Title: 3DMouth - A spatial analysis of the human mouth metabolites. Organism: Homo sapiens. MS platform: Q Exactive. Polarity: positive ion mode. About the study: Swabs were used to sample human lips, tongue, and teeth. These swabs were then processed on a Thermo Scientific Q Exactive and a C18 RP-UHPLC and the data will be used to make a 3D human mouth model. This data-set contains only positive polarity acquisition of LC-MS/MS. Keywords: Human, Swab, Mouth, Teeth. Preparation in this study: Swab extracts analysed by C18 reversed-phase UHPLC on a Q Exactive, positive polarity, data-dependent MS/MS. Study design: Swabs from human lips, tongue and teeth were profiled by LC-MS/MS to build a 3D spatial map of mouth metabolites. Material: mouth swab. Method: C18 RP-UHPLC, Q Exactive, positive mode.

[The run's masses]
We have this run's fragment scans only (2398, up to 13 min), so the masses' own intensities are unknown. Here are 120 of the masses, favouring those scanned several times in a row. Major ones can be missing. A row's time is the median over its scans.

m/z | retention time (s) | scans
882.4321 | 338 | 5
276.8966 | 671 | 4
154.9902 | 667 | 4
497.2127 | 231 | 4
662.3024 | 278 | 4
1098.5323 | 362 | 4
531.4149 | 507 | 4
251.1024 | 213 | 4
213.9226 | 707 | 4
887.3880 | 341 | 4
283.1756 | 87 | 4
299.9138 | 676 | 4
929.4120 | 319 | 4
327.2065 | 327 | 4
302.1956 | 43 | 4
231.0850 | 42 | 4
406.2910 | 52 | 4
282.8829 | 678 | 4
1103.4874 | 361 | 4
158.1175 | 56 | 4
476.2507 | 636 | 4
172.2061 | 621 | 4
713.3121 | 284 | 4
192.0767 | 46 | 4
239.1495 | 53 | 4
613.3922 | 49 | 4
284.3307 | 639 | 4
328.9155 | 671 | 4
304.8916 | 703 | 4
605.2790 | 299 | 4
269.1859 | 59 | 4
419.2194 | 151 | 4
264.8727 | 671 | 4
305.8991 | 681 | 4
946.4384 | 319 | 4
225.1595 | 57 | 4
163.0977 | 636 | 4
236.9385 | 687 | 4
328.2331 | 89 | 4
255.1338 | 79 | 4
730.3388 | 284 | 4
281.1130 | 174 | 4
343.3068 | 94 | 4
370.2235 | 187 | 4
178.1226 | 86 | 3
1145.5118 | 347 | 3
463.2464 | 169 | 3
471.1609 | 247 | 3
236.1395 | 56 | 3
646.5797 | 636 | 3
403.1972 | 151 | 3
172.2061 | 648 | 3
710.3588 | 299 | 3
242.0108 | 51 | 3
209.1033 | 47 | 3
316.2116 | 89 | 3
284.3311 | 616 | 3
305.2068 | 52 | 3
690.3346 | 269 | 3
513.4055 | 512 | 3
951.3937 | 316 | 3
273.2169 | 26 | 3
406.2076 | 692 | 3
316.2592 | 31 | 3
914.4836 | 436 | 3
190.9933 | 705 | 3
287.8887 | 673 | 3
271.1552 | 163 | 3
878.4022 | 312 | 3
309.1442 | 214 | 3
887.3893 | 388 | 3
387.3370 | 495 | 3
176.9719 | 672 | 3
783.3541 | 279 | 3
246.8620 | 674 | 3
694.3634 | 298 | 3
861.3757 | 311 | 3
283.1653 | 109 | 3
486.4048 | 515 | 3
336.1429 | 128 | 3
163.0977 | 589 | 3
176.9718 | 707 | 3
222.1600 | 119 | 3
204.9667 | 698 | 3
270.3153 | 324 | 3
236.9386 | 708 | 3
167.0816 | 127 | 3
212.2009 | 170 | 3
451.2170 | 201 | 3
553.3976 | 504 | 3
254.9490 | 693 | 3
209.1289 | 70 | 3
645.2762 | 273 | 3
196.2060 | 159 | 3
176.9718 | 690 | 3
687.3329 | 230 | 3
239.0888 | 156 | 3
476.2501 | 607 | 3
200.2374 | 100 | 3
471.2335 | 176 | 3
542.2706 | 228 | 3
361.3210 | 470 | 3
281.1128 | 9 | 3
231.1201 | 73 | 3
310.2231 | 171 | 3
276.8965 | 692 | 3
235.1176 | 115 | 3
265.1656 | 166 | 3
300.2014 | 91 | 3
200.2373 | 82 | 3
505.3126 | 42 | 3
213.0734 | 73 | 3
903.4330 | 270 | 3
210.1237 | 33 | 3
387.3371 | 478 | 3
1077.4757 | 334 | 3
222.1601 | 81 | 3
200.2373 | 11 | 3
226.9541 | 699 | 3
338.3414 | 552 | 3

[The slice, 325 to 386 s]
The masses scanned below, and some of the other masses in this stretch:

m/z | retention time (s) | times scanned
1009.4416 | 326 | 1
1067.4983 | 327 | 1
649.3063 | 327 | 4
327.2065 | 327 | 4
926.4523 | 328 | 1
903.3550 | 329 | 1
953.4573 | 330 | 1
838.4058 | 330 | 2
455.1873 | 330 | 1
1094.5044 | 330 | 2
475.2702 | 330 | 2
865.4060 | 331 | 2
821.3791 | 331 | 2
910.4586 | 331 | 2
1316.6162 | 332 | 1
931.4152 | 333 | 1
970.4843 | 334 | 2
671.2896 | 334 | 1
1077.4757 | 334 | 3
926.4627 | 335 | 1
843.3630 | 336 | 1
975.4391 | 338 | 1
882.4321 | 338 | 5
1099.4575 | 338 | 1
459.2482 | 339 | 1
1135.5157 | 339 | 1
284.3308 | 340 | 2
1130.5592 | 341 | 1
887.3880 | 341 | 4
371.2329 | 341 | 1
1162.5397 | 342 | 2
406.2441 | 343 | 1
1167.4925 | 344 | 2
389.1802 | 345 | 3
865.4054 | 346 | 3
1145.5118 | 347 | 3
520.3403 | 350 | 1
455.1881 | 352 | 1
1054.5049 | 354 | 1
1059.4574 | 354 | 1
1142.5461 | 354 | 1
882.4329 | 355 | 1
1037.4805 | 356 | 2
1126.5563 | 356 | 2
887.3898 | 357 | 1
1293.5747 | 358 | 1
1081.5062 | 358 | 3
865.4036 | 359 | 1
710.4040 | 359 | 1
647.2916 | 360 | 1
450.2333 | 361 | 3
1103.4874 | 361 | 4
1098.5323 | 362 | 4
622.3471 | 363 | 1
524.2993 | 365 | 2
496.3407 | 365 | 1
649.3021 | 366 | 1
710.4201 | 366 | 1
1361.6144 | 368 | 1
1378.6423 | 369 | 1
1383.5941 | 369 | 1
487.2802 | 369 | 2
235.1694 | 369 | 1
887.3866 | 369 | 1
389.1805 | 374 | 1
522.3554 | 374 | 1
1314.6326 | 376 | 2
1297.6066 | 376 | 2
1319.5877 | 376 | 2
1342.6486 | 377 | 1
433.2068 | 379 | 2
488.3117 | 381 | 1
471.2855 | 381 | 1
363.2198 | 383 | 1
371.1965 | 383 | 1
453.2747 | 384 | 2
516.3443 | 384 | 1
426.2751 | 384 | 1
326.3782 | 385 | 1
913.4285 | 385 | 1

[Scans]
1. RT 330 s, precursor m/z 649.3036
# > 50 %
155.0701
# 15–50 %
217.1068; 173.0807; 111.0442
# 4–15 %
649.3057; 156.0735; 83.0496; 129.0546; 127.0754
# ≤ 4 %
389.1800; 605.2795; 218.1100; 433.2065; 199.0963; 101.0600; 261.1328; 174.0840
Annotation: Tentative composition C30H49O15+.
Chance of each structure for C30H48O15 [M+H]+:
O=C1CCCCC(=O)OCCOCCOC(=O)CCCCC(=O)OCCOCCOC(=O)CCCCC(=O)OCCOCCO1 (in silico), p=22%
something else, p=78%
Assigned peaks:
83.0496: C5H7O+
111.0442: C6H7O2+
127.0754: C7H11O2+
129.0546: C6H9O3+
217.1068: C10H17O5+
649.3057: precursor

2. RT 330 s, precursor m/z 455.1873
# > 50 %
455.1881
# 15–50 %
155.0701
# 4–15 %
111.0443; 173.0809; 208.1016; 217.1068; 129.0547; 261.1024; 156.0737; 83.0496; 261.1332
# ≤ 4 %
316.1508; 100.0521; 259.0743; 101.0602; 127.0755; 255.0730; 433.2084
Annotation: [2M+Na]+ of C10H16O5; best candidate, uncertain: Lactone G (AA-DEG), O=C1CCCCC(=O)OCCOCCO1. This ion alone may not settle the call.
Assigned peaks:
83.0496: C5H7O+
101.0602: C5H9O2+
111.0443: C6H7O2+
127.0755: C7H11O2+
129.0547: C6H9O3+
255.0730: C8H15O9+
455.1881: precursor

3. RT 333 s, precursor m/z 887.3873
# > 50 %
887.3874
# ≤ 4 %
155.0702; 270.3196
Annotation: Tentative composition C40H64NaO20+. This scan alone may not settle the call.

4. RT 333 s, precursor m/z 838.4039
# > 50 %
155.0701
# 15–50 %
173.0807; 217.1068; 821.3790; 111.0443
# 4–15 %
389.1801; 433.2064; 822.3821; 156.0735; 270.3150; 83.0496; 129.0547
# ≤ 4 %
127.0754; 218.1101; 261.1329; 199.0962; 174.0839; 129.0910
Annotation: Likely formula C38H60O19 ([M+NH4]+, ion C38H64NO19+).
Assigned peaks:
83.0496: C5H7O+
111.0443: C6H7O2+
129.0547: C6H9O3+
217.1068: C10H17O5+
270.3150: C18H40N+
389.1801: C18H29O9+
821.3790: C38H61O19+ loss of NH3
822.3821: C37H60NO19+ loss of CH4

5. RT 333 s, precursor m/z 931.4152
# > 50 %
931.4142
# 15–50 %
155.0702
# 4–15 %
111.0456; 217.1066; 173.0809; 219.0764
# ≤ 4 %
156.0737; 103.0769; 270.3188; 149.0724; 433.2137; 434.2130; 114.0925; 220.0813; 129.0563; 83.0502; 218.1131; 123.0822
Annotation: Small ions: 111.0456 C6H7O2+, 103.0769 C5H11O2+. No formula scored well. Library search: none.

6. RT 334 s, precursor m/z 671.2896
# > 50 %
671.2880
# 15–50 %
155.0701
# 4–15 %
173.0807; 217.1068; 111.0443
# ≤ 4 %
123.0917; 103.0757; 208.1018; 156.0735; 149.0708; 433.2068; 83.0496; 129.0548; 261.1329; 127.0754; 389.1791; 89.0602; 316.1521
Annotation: Likely formula C30H48O15 ([M+Na]+, ion C30H48NaO15+). Class: Carboxylic acids and derivatives. This ion alone may not settle the call.
Assigned peaks:
83.0496: C5H7O+
89.0602: C4H9O2+
103.0757: C5H11O2+
111.0443: C6H7O2+
127.0754: C7H11O2+
129.0548: C6H9O3+
671.2880: precursor

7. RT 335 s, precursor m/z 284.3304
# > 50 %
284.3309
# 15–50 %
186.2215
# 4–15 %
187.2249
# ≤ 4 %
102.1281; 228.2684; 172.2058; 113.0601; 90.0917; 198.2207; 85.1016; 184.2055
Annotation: Tentative composition C19H42N+.
Assigned peaks:
102.1281: C6H16N+ loss of C13H26
172.2058: C11H26N+ loss of C8H16
186.2215: C12H28N+ loss of C7H14
228.2684: C15H34N+ loss of C4H8
284.3309: precursor

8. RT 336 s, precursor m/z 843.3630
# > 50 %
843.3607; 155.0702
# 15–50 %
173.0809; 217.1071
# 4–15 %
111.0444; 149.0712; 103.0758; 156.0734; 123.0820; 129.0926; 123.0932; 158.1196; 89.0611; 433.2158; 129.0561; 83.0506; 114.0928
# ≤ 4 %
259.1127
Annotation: Likely formula C38H60O19 ([M+Na]+, ion C38H60NaO19+). This ion alone may not settle the call.
Assigned peaks:
83.0506: C5H7O+
89.0611: C4H9O2+
103.0758: C5H11O2+
111.0444: C6H7O2+
123.0820: C8H11O+
129.0561: C6H9O3+
129.0926: C7H13O2+
259.1127: C19H15O+
843.3607: precursor

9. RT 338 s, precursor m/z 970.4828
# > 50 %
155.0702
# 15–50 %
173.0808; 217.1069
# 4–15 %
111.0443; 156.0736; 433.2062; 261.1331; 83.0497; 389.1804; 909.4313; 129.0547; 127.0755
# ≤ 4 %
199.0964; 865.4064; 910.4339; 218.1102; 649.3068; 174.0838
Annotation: Tentative composition C44H76NO22+.
Assigned peaks:
83.0497: C5H7O+
111.0443: C6H7O2+
127.0755: C7H11O2+
129.0547: C6H9O3+
217.1069: C10H17O5+
261.1331: C12H21O6+
389.1804: C18H29O9+
909.4313: C42H69O21+ loss of C2H7NO

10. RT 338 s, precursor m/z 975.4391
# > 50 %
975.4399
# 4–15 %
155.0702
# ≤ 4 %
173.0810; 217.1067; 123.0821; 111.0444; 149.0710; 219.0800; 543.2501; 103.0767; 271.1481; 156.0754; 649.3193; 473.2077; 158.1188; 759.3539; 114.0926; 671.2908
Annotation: Tentative composition C44H72NaO22+. This ion alone may not settle the call.
Assigned peaks:
103.0767: C5H11O2+
111.0444: C6H7O2+
123.0821: C8H11O+
543.2501: C26H39O12+
759.3539: C29H59O22+
975.4399: precursor

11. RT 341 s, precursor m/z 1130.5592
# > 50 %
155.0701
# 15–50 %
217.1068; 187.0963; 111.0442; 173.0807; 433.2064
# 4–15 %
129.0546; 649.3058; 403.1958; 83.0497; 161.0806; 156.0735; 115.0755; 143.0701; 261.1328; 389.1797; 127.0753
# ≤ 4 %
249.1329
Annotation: Tentative composition C51H88NO26+.
Assigned peaks:
83.0497: C5H7O+
111.0442: C6H7O2+
115.0755: C6H11O2+
127.0753: C7H11O2+
129.0546: C6H9O3+
143.0701: C7H11O3+
161.0806: C7H13O4+
187.0963: C9H15O4+
217.1068: C10H17O5+
261.1328: C12H21O6+
389.1797: C18H29O9+
403.1958: C19H31O9+
649.3058: C30H49O15+

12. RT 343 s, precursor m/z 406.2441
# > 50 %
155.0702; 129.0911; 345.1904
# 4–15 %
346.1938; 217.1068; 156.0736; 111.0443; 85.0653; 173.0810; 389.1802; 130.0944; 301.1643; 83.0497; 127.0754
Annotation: Ranked ion formulas (unconfirmed): C19H36NO8+, score 0.29. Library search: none.

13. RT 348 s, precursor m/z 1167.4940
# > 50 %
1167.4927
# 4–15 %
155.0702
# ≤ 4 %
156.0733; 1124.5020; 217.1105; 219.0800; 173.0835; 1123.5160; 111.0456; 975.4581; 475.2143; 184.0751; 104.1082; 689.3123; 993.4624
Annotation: Small ions: 111.0456 C6H7O2+, 104.1082 C5H14NO+. No formula scored well. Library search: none.

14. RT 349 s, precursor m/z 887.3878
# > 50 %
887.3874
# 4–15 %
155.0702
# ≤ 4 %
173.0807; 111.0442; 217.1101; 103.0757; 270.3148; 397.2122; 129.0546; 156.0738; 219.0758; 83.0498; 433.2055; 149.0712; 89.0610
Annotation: Likely formula C40H64O20 ([M+Na]+, ion C40H64NaO20+). This ion alone may not settle the call.
Assigned peaks:
83.0498: C5H7O+
89.0610: C4H9O2+
103.0757: C5H11O2+
111.0442: C6H7O2+
129.0546: C6H9O3+
887.3874: precursor

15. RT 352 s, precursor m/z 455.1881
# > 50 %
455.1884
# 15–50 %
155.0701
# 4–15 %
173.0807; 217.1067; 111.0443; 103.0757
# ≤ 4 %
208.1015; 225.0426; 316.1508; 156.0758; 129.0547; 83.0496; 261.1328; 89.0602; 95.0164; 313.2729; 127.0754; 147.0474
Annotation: [2M+Na]+ of C10H16O5; best candidate, uncertain: Lactone G (AA-DEG), O=C1CCCCC(=O)OCCOCCO1. This ion alone may not settle the call.
Assigned peaks:
83.0496: C5H7O+
89.0602: C4H9O2+
103.0757: C5H11O2+
111.0443: C6H7O2+
127.0754: C7H11O2+
129.0547: C6H9O3+
455.1884: precursor

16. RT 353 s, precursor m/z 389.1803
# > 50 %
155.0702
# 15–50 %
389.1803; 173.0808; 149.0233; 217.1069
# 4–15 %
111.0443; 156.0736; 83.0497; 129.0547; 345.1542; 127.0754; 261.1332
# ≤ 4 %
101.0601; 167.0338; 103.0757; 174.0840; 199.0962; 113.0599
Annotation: [M+H]+ of C18H28O9; best candidate, uncertain: 1,4,7,14,17-pentaoxacyclotricosane-8,13,18,23-tetrone, O=C1CCCCC(=O)OCCOC(=O)CCCCC(=O)OCCOCCO1.
Chance of each structure for C18H28O9 [M+H]+:
1,4,7,14,17-pentaoxacyclotricosane-8,13,18,23-tetrone, O=C1CCCCC(=O)OCCOC(=O)CCCCC(=O)OCCOCCO1, p=65%
something else, p=35%
Assigned peaks:
83.0497: C5H7O+
111.0443: C6H7O2+
127.0754: C7H11O2+
129.0547: C6H9O3+
149.0233: C8H5O3+
217.1069: C10H17O5+ loss of C8H12O4
261.1332: C12H21O6+ loss of C6H8O3
345.1542: C16H25O8+ loss of C2H4O
389.1803: precursor

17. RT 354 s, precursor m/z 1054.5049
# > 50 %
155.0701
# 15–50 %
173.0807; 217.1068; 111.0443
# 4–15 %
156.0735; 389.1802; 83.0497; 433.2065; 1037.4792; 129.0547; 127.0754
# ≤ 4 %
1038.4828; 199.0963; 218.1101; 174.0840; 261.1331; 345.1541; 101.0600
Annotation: Tentative composition C48H80NO24+.
Assigned peaks:
83.0497: C5H7O+
111.0443: C6H7O2+
127.0754: C7H11O2+
129.0547: C6H9O3+
217.1068: C10H17O5+
389.1802: C18H29O9+
433.2065: C20H33O10+
1037.4792: C48H77O24+ loss of NH3

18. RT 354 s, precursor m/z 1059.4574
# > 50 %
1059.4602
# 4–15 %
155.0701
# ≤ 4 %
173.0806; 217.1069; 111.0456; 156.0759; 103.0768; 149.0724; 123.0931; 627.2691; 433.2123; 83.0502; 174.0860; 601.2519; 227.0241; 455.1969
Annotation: Likely formula C48H76O24 ([M+Na]+, ion C48H76NaO24+). This ion alone may not settle the call.
Assigned peaks:
83.0502: C5H7O+
103.0768: C5H11O2+
111.0456: C6H7O2+
1059.4602: precursor

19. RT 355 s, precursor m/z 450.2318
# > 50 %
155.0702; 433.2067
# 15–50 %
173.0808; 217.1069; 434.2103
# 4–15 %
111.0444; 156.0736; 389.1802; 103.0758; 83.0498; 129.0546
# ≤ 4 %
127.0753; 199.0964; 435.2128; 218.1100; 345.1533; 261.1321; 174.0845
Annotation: Likely 1,4,7,14,17,20-hexaoxacyclohexacosane-8,13,21,26-tetrone, O=C1CCCCC(=O)OCCOCCOC(=O)CCCCC(=O)OCCOCCO1 (C20H32O10, [M+NH4]+). Class: Carboxylic acids and derivatives.
Chance of each structure for C20H32O10 [M+NH4]+:
1,4,7,14,17,20-hexaoxacyclohexacosane-8,13,21,26-tetrone, O=C1CCCCC(=O)OCCOCCOC(=O)CCCCC(=O)OCCOCCO1, p=74%
something else, p=26%
Assigned peaks:
83.0498: C5H7O+
103.0758: C5H11O2+
111.0444: C6H7O2+
129.0546: C6H9O3+
217.1069: C10H17O5+
389.1802: C18H29O9+ loss of C2H7NO
433.2067: C20H33O10+ loss of NH3

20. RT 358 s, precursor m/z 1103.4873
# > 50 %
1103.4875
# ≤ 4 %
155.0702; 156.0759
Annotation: Tentative composition C52H79O25+. This scan alone may not settle the call.
Chance of each structure for C52H78O25 [M+H]+:
COCC1OC(OC2C(COCc3ccccc3)OC(C)C(OC)C2OC)C(OC)C(OC)C1OC1OC(CO)C(OC2OC(CO)C(OC3OC4COC(c5ccccc5)OC4C(O)C3O)C(O)C2O)C(OC)C1OC, p=11%
something else, p=89%

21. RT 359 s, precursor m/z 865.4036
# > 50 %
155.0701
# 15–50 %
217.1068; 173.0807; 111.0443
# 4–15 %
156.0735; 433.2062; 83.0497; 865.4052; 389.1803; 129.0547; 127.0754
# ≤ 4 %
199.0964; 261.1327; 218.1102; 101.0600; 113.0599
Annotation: Tentative composition C40H65O20+.
Assigned peaks:
83.0497: C5H7O+
111.0443: C6H7O2+
127.0754: C7H11O2+
129.0547: C6H9O3+
217.1068: C10H17O5+
389.1803: C18H29O9+
865.4052: precursor

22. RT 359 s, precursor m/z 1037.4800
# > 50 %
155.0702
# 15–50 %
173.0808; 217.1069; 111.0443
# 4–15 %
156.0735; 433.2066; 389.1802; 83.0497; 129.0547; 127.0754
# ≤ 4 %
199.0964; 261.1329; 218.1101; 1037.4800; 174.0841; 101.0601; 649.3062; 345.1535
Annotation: Elutes with scan 18, and together they fit one molecule, C48H76O24, as [M+Na]+ there and [M+H]+ here. That would make the ion C48H77O24+.
Assigned peaks:
83.0497: C5H7O+
111.0443: C6H7O2+
127.0754: C7H11O2+
129.0547: C6H9O3+
217.1069: C10H17O5+
389.1802: C18H29O9+
433.2066: C20H33O10+
1037.4800: precursor

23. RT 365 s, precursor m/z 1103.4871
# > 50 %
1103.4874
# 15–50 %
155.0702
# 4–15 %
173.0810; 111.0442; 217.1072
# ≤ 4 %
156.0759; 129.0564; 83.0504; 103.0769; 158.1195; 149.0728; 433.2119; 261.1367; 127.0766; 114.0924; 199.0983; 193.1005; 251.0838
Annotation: Tentative composition C52H79O25+. This scan alone may not settle the call.
Chance of each structure for C52H78O25 [M+H]+:
COCC1OC(OC2C(COCc3ccccc3)OC(C)C(OC)C2OC)C(OC)C(OC)C1OC1OC(CO)C(OC2OC(CO)C(OC3OC4COC(c5ccccc5)OC4C(O)C3O)C(O)C2O)C(OC)C1OC, p=11%
something else, p=89%
Assigned peaks:
83.0504: C5H7O+
103.0769: C5H11O2+
111.0442: C6H7O2+
129.0564: C6H9O3+
217.1072: C10H17O5+
433.2119: C20H33O10+
1103.4874: precursor

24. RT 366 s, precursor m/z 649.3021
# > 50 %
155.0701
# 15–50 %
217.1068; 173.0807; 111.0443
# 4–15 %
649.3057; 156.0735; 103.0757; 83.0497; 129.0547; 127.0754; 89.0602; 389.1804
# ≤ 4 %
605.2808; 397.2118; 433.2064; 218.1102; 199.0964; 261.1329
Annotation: Tentative composition C30H49O15+.
Chance of each structure for C30H48O15 [M+H]+:
O=C1CCCCC(=O)OCCOCCOC(=O)CCCCC(=O)OCCOCCOC(=O)CCCCC(=O)OCCOCCO1 (in silico), p=22%
something else, p=78%
Assigned peaks:
83.0497: C5H7O+
89.0602: C4H9O2+
103.0757: C5H11O2+
111.0443: C6H7O2+
127.0754: C7H11O2+
129.0547: C6H9O3+
217.1068: C10H17O5+
389.1804: C18H29O9+
649.3057: precursor

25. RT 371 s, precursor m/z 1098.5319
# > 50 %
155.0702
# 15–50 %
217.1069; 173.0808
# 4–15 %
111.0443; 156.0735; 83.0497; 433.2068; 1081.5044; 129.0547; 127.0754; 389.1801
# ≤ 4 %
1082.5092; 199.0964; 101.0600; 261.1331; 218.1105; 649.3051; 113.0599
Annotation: Likely formula C50H80O25 ([M+NH4]+, ion C50H84NO25+).
Assigned peaks:
83.0497: C5H7O+
111.0443: C6H7O2+
127.0754: C7H11O2+
129.0547: C6H9O3+
217.1069: C10H17O5+
389.1801: C18H29O9+
433.2068: C20H33O10+
1081.5044: C50H81O25+ loss of NH3

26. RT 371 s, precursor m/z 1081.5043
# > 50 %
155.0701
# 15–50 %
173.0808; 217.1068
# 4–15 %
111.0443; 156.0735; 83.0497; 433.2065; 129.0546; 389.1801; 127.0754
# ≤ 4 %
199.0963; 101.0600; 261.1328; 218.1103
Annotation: Appears at about the same time as scan 25, and the two masses fit one molecule, C50H80O25, as [M+NH4]+ there and [M+H]+ here. So this ion is probably C50H81O25+.
Assigned peaks:
83.0497: C5H7O+
111.0443: C6H7O2+
127.0754: C7H11O2+
129.0546: C6H9O3+
217.1068: C10H17O5+
389.1801: C18H29O9+
433.2065: C20H33O10+

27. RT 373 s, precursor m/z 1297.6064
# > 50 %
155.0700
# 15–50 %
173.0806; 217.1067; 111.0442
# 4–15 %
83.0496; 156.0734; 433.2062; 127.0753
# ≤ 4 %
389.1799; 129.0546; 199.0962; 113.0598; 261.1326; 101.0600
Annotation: Tentative composition C60H97O30+.
Assigned peaks:
83.0496: C5H7O+
111.0442: C6H7O2+
127.0753: C7H11O2+
217.1067: C10H17O5+

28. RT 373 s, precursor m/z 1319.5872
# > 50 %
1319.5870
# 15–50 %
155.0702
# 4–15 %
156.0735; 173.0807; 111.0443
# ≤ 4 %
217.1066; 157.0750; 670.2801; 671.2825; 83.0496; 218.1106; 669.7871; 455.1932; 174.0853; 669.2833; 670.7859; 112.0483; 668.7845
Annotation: Likely formula C30H48O15 ([2M+Na]+, ion C60H96NaO30+). Class: Carboxylic acids and derivatives. This ion alone may not settle the call.
Assigned peaks:
83.0496: C5H7O+
111.0443: C6H7O2+
1319.5870: precursor

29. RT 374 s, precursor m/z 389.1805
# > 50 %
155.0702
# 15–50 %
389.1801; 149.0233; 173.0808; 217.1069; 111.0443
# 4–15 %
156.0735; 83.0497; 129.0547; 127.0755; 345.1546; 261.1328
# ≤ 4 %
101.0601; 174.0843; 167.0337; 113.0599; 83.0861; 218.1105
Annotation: [M+H]+ of C18H28O9; best candidate, uncertain: 1,4,7,14,17-pentaoxacyclotricosane-8,13,18,23-tetrone, O=C1CCCCC(=O)OCCOC(=O)CCCCC(=O)OCCOCCO1.
Chance of each structure for C18H28O9 [M+H]+:
1,4,7,14,17-pentaoxacyclotricosane-8,13,18,23-tetrone, O=C1CCCCC(=O)OCCOC(=O)CCCCC(=O)OCCOCCO1, p=65%
something else, p=35%
Assigned peaks:
83.0497: C5H7O+
111.0443: C6H7O2+
127.0755: C7H11O2+
129.0547: C6H9O3+
149.0233: C8H5O3+
217.1069: C10H17O5+ loss of C8H12O4
261.1328: C12H21O6+ loss of C6H8O3
345.1546: C16H25O8+ loss of C2H4O
389.1801: precursor

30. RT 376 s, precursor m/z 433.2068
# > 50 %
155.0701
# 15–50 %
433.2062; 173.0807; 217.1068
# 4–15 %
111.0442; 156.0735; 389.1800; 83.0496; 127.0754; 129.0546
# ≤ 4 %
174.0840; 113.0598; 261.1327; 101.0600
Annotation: [M+H]+ of C20H32O10; best candidate, uncertain: 1,4,7,14,17,20-hexaoxacyclohexacosane-8,13,21,26-tetrone, O=C1CCCCC(=O)OCCOCCOC(=O)CCCCC(=O)OCCOCCO1. Class: Carboxylic acids and derivatives.
Chance of each structure for C20H32O10 [M+H]+:
1,4,7,14,17,20-hexaoxacyclohexacosane-8,13,21,26-tetrone, O=C1CCCCC(=O)OCCOCCOC(=O)CCCCC(=O)OCCOCCO1, p=67%
something else, p=33%
Assigned peaks:
83.0496: C5H7O+
111.0442: C6H7O2+
127.0754: C7H11O2+
129.0546: C6H9O3+
217.1068: C10H17O5+
389.1800: C18H29O9+ loss of C2H4O
433.2062: precursor

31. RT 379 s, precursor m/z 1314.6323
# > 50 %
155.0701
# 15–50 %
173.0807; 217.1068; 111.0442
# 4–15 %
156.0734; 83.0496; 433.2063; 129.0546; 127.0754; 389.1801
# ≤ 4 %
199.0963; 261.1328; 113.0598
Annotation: Elutes with scan 28, and together they fit one molecule, C30H48O15, as [2M+Na]+ there and [2M+NH4]+ here. That would make the ion C60H100NO30+.
Assigned peaks:
83.0496: C5H7O+
111.0442: C6H7O2+
127.0754: C7H11O2+
129.0546: C6H9O3+
217.1068: C10H17O5+
389.1801: C18H29O9+

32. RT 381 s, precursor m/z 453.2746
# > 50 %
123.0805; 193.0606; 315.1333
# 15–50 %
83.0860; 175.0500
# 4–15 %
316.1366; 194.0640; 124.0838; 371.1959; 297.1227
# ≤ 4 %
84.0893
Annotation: Tentative composition C27H37N2O4+.
Assigned peaks:
83.0860: C6H11+
123.0805: C8H11O+
175.0500: C9H7N2O2+
193.0606: C9H9N2O3+
297.1227: C17H17N2O3+ loss of C10H20O
315.1333: C17H19N2O4+ loss of C10H18
371.1959: C21H27N2O4+ loss of C6H10

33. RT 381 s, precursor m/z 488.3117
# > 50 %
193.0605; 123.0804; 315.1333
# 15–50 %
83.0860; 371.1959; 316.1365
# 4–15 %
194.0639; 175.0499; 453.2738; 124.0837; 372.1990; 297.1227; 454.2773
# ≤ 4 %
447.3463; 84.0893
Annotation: Likely formula C27H38N2O5 ([M+NH4]+, ion C27H42N3O5+).
Assigned peaks:
83.0860: C6H11+
123.0804: C8H11O+
175.0499: C9H7N2O2+
193.0605: C9H9N2O3+
315.1333: C17H19N2O4+ loss of C10H23NO
371.1959: C21H27N2O4+ loss of C6H15NO
453.2738: C27H37N2O4+ loss of H2O + NH3

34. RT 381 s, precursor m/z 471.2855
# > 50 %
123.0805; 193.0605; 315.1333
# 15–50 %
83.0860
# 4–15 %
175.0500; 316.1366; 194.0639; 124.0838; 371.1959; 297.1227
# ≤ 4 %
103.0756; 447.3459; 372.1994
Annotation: Elutes with scan 33, and the two masses fit one molecule, C27H38N2O5, as [M+NH4]+ there and [M+H]+ here. The ion is then C27H39N2O5+.
Assigned peaks:
83.0860: C6H11+
123.0805: C8H11O+
175.0500: C9H7N2O2+
193.0605: C9H9N2O3+
297.1227: C17H17N2O3+ loss of C10H22O2
315.1333: C17H19N2O4+ loss of C10H20O
371.1959: C21H27N2O4+ loss of C6H12O

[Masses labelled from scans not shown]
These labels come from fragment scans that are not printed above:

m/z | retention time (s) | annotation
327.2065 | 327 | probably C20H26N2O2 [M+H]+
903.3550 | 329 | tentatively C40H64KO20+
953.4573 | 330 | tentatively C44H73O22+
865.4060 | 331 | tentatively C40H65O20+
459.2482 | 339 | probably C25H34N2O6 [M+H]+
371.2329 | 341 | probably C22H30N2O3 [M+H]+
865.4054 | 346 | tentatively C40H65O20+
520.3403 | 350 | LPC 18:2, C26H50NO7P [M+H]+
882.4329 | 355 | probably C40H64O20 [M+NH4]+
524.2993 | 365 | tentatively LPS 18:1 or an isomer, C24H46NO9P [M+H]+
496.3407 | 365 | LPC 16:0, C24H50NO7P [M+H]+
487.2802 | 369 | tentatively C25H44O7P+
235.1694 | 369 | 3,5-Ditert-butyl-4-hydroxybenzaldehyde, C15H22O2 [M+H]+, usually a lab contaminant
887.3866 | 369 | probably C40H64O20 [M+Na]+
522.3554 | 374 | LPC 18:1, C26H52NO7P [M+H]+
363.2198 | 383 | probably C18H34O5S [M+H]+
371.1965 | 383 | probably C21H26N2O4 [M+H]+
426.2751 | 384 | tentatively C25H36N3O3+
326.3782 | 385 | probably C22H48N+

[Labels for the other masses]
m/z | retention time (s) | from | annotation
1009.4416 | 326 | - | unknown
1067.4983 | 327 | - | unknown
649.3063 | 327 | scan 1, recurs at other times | tentatively C30H49O15+ (perhaps background, or a peak's tail)
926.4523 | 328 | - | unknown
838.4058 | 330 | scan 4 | probably C38H60O19 [M+NH4]+
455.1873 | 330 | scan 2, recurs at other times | tentatively Lactone G (AA-DEG), C10H16O5 [2M+Na]+, usually a lab contaminant (perhaps background, or a peak's tail)
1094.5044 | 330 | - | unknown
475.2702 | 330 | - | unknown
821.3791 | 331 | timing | probably [M+H]+ of the molecule that gives 838.4058 (C38H60O19)
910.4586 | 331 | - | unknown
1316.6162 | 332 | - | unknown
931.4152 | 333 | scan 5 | unknown
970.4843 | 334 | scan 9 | tentatively C44H76NO22+
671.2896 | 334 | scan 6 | probably C30H48O15 [M+Na]+
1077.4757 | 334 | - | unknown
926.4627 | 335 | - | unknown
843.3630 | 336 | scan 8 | probably C38H60O19 [M+Na]+
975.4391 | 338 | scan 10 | tentatively C44H72NaO22+
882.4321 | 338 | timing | probably [M+NH4]+ of the molecule that gives 887.3880 (C40H64O20)
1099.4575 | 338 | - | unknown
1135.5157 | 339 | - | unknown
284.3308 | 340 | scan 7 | tentatively C19H42N+
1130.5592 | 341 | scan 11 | tentatively C51H88NO26+
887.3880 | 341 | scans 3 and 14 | probably C40H64O20 [M+Na]+
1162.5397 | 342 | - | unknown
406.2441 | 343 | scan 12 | unknown
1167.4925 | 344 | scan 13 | unknown
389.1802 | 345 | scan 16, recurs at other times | tentatively 1,4,7,14,17-pentaoxacyclotricosane-8,13,18,23-tetrone, C18H28O9 [M+H]+, usually a lab contaminant (perhaps background, or a peak's tail)
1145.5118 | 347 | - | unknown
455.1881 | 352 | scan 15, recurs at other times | tentatively Lactone G (AA-DEG), C10H16O5 [2M+Na]+, usually a lab contaminant (perhaps background, or a peak's tail)
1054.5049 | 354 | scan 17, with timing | probably [M+NH4]+ of the molecule that gives 1059.4574 (C48H76O24)
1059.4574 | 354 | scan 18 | probably C48H76O24 [M+Na]+
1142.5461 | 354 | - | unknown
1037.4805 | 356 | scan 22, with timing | probably [M+H]+ of the molecule that gives 1059.4574 (C48H76O24)
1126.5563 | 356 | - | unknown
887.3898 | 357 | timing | probably [M+Na]+ of the molecule that gives 882.4329 (C40H64O20)
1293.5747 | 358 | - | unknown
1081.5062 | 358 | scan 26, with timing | probably [M+H]+ of the molecule that gives 1098.5323 (C50H80O25)
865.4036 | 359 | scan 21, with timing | probably [M+H]+ of the molecule that gives 882.4329 (C40H64O20)
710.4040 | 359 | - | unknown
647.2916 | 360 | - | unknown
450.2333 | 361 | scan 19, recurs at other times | likely 1,4,7,14,17,20-hexaoxacyclohexacosane-8,13,21,26-tetrone, C20H32O10 [M+NH4]+, usually a lab contaminant (perhaps background, or a peak's tail)
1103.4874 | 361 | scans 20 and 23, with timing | tentatively C52H79O25+, though it may just be [M+Na]+ of the molecule that gives 1098.5323 (C50H80O25)
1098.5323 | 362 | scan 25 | probably C50H80O25 [M+NH4]+
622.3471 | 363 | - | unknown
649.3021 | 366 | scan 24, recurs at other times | tentatively C30H49O15+ (perhaps background, or a peak's tail)
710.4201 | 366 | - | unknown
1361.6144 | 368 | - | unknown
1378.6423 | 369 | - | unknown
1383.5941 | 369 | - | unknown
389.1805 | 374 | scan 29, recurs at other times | tentatively 1,4,7,14,17-pentaoxacyclotricosane-8,13,18,23-tetrone, C18H28O9 [M+H]+, usually a lab contaminant (perhaps background, or a peak's tail)
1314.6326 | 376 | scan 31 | probably C30H48O15 [2M+NH4]+
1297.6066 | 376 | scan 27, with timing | probably [2M+H]+ of the molecule that gives 1314.6326 (C30H48O15)
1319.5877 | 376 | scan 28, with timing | probably [2M+Na]+ of the molecule that gives 1314.6326 (C30H48O15)
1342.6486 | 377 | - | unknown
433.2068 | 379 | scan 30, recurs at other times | tentatively 1,4,7,14,17,20-hexaoxacyclohexacosane-8,13,21,26-tetrone, C20H32O10 [M+H]+, usually a lab contaminant (perhaps background, or a peak's tail)
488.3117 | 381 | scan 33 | probably C27H38N2O5 [M+NH4]+
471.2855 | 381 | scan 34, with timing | probably [M+H]+ of the molecule that gives 488.3117 (C27H38N2O5)
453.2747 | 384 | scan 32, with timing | probably [M+H-H2O]+ of the molecule that gives 488.3117 (C27H38N2O5)
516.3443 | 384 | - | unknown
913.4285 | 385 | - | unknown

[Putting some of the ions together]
- At 330 s, 2 masses probably come from one molecule, C38H60O19: 838.4058 [M+NH4]+ and 821.3791 [M+H]+.
- At 341 s, 2 masses probably come from one molecule, C40H64O20: 887.3880 [M+Na]+ and 882.4321 [M+NH4]+.
- At 354 s, 3 masses probably come from one molecule, C48H76O24: 1059.4574 [M+Na]+, 1037.4805 [M+H]+ and 1054.5049 [M+NH4]+.
- At 355 s, 3 masses probably come from one molecule, C40H64O20: 882.4329 [M+NH4]+, 865.4036 [M+H]+ and 887.3898 [M+Na]+.
- At 362 s, 2 masses probably come from one molecule, C50H80O25: 1098.5323 [M+NH4]+ and 1081.5062 [M+H]+.
- At 376 s, 3 masses probably come from one molecule, C30H48O15: 1314.6326 [2M+NH4]+, 1297.6066 [2M+H]+ and 1319.5877 [2M+Na]+.
- At 381 s, 3 masses probably come from one molecule, C27H38N2O5: 488.3117 [M+NH4]+, 471.2855 [M+H]+ and 453.2747 [M+H-H2O]+.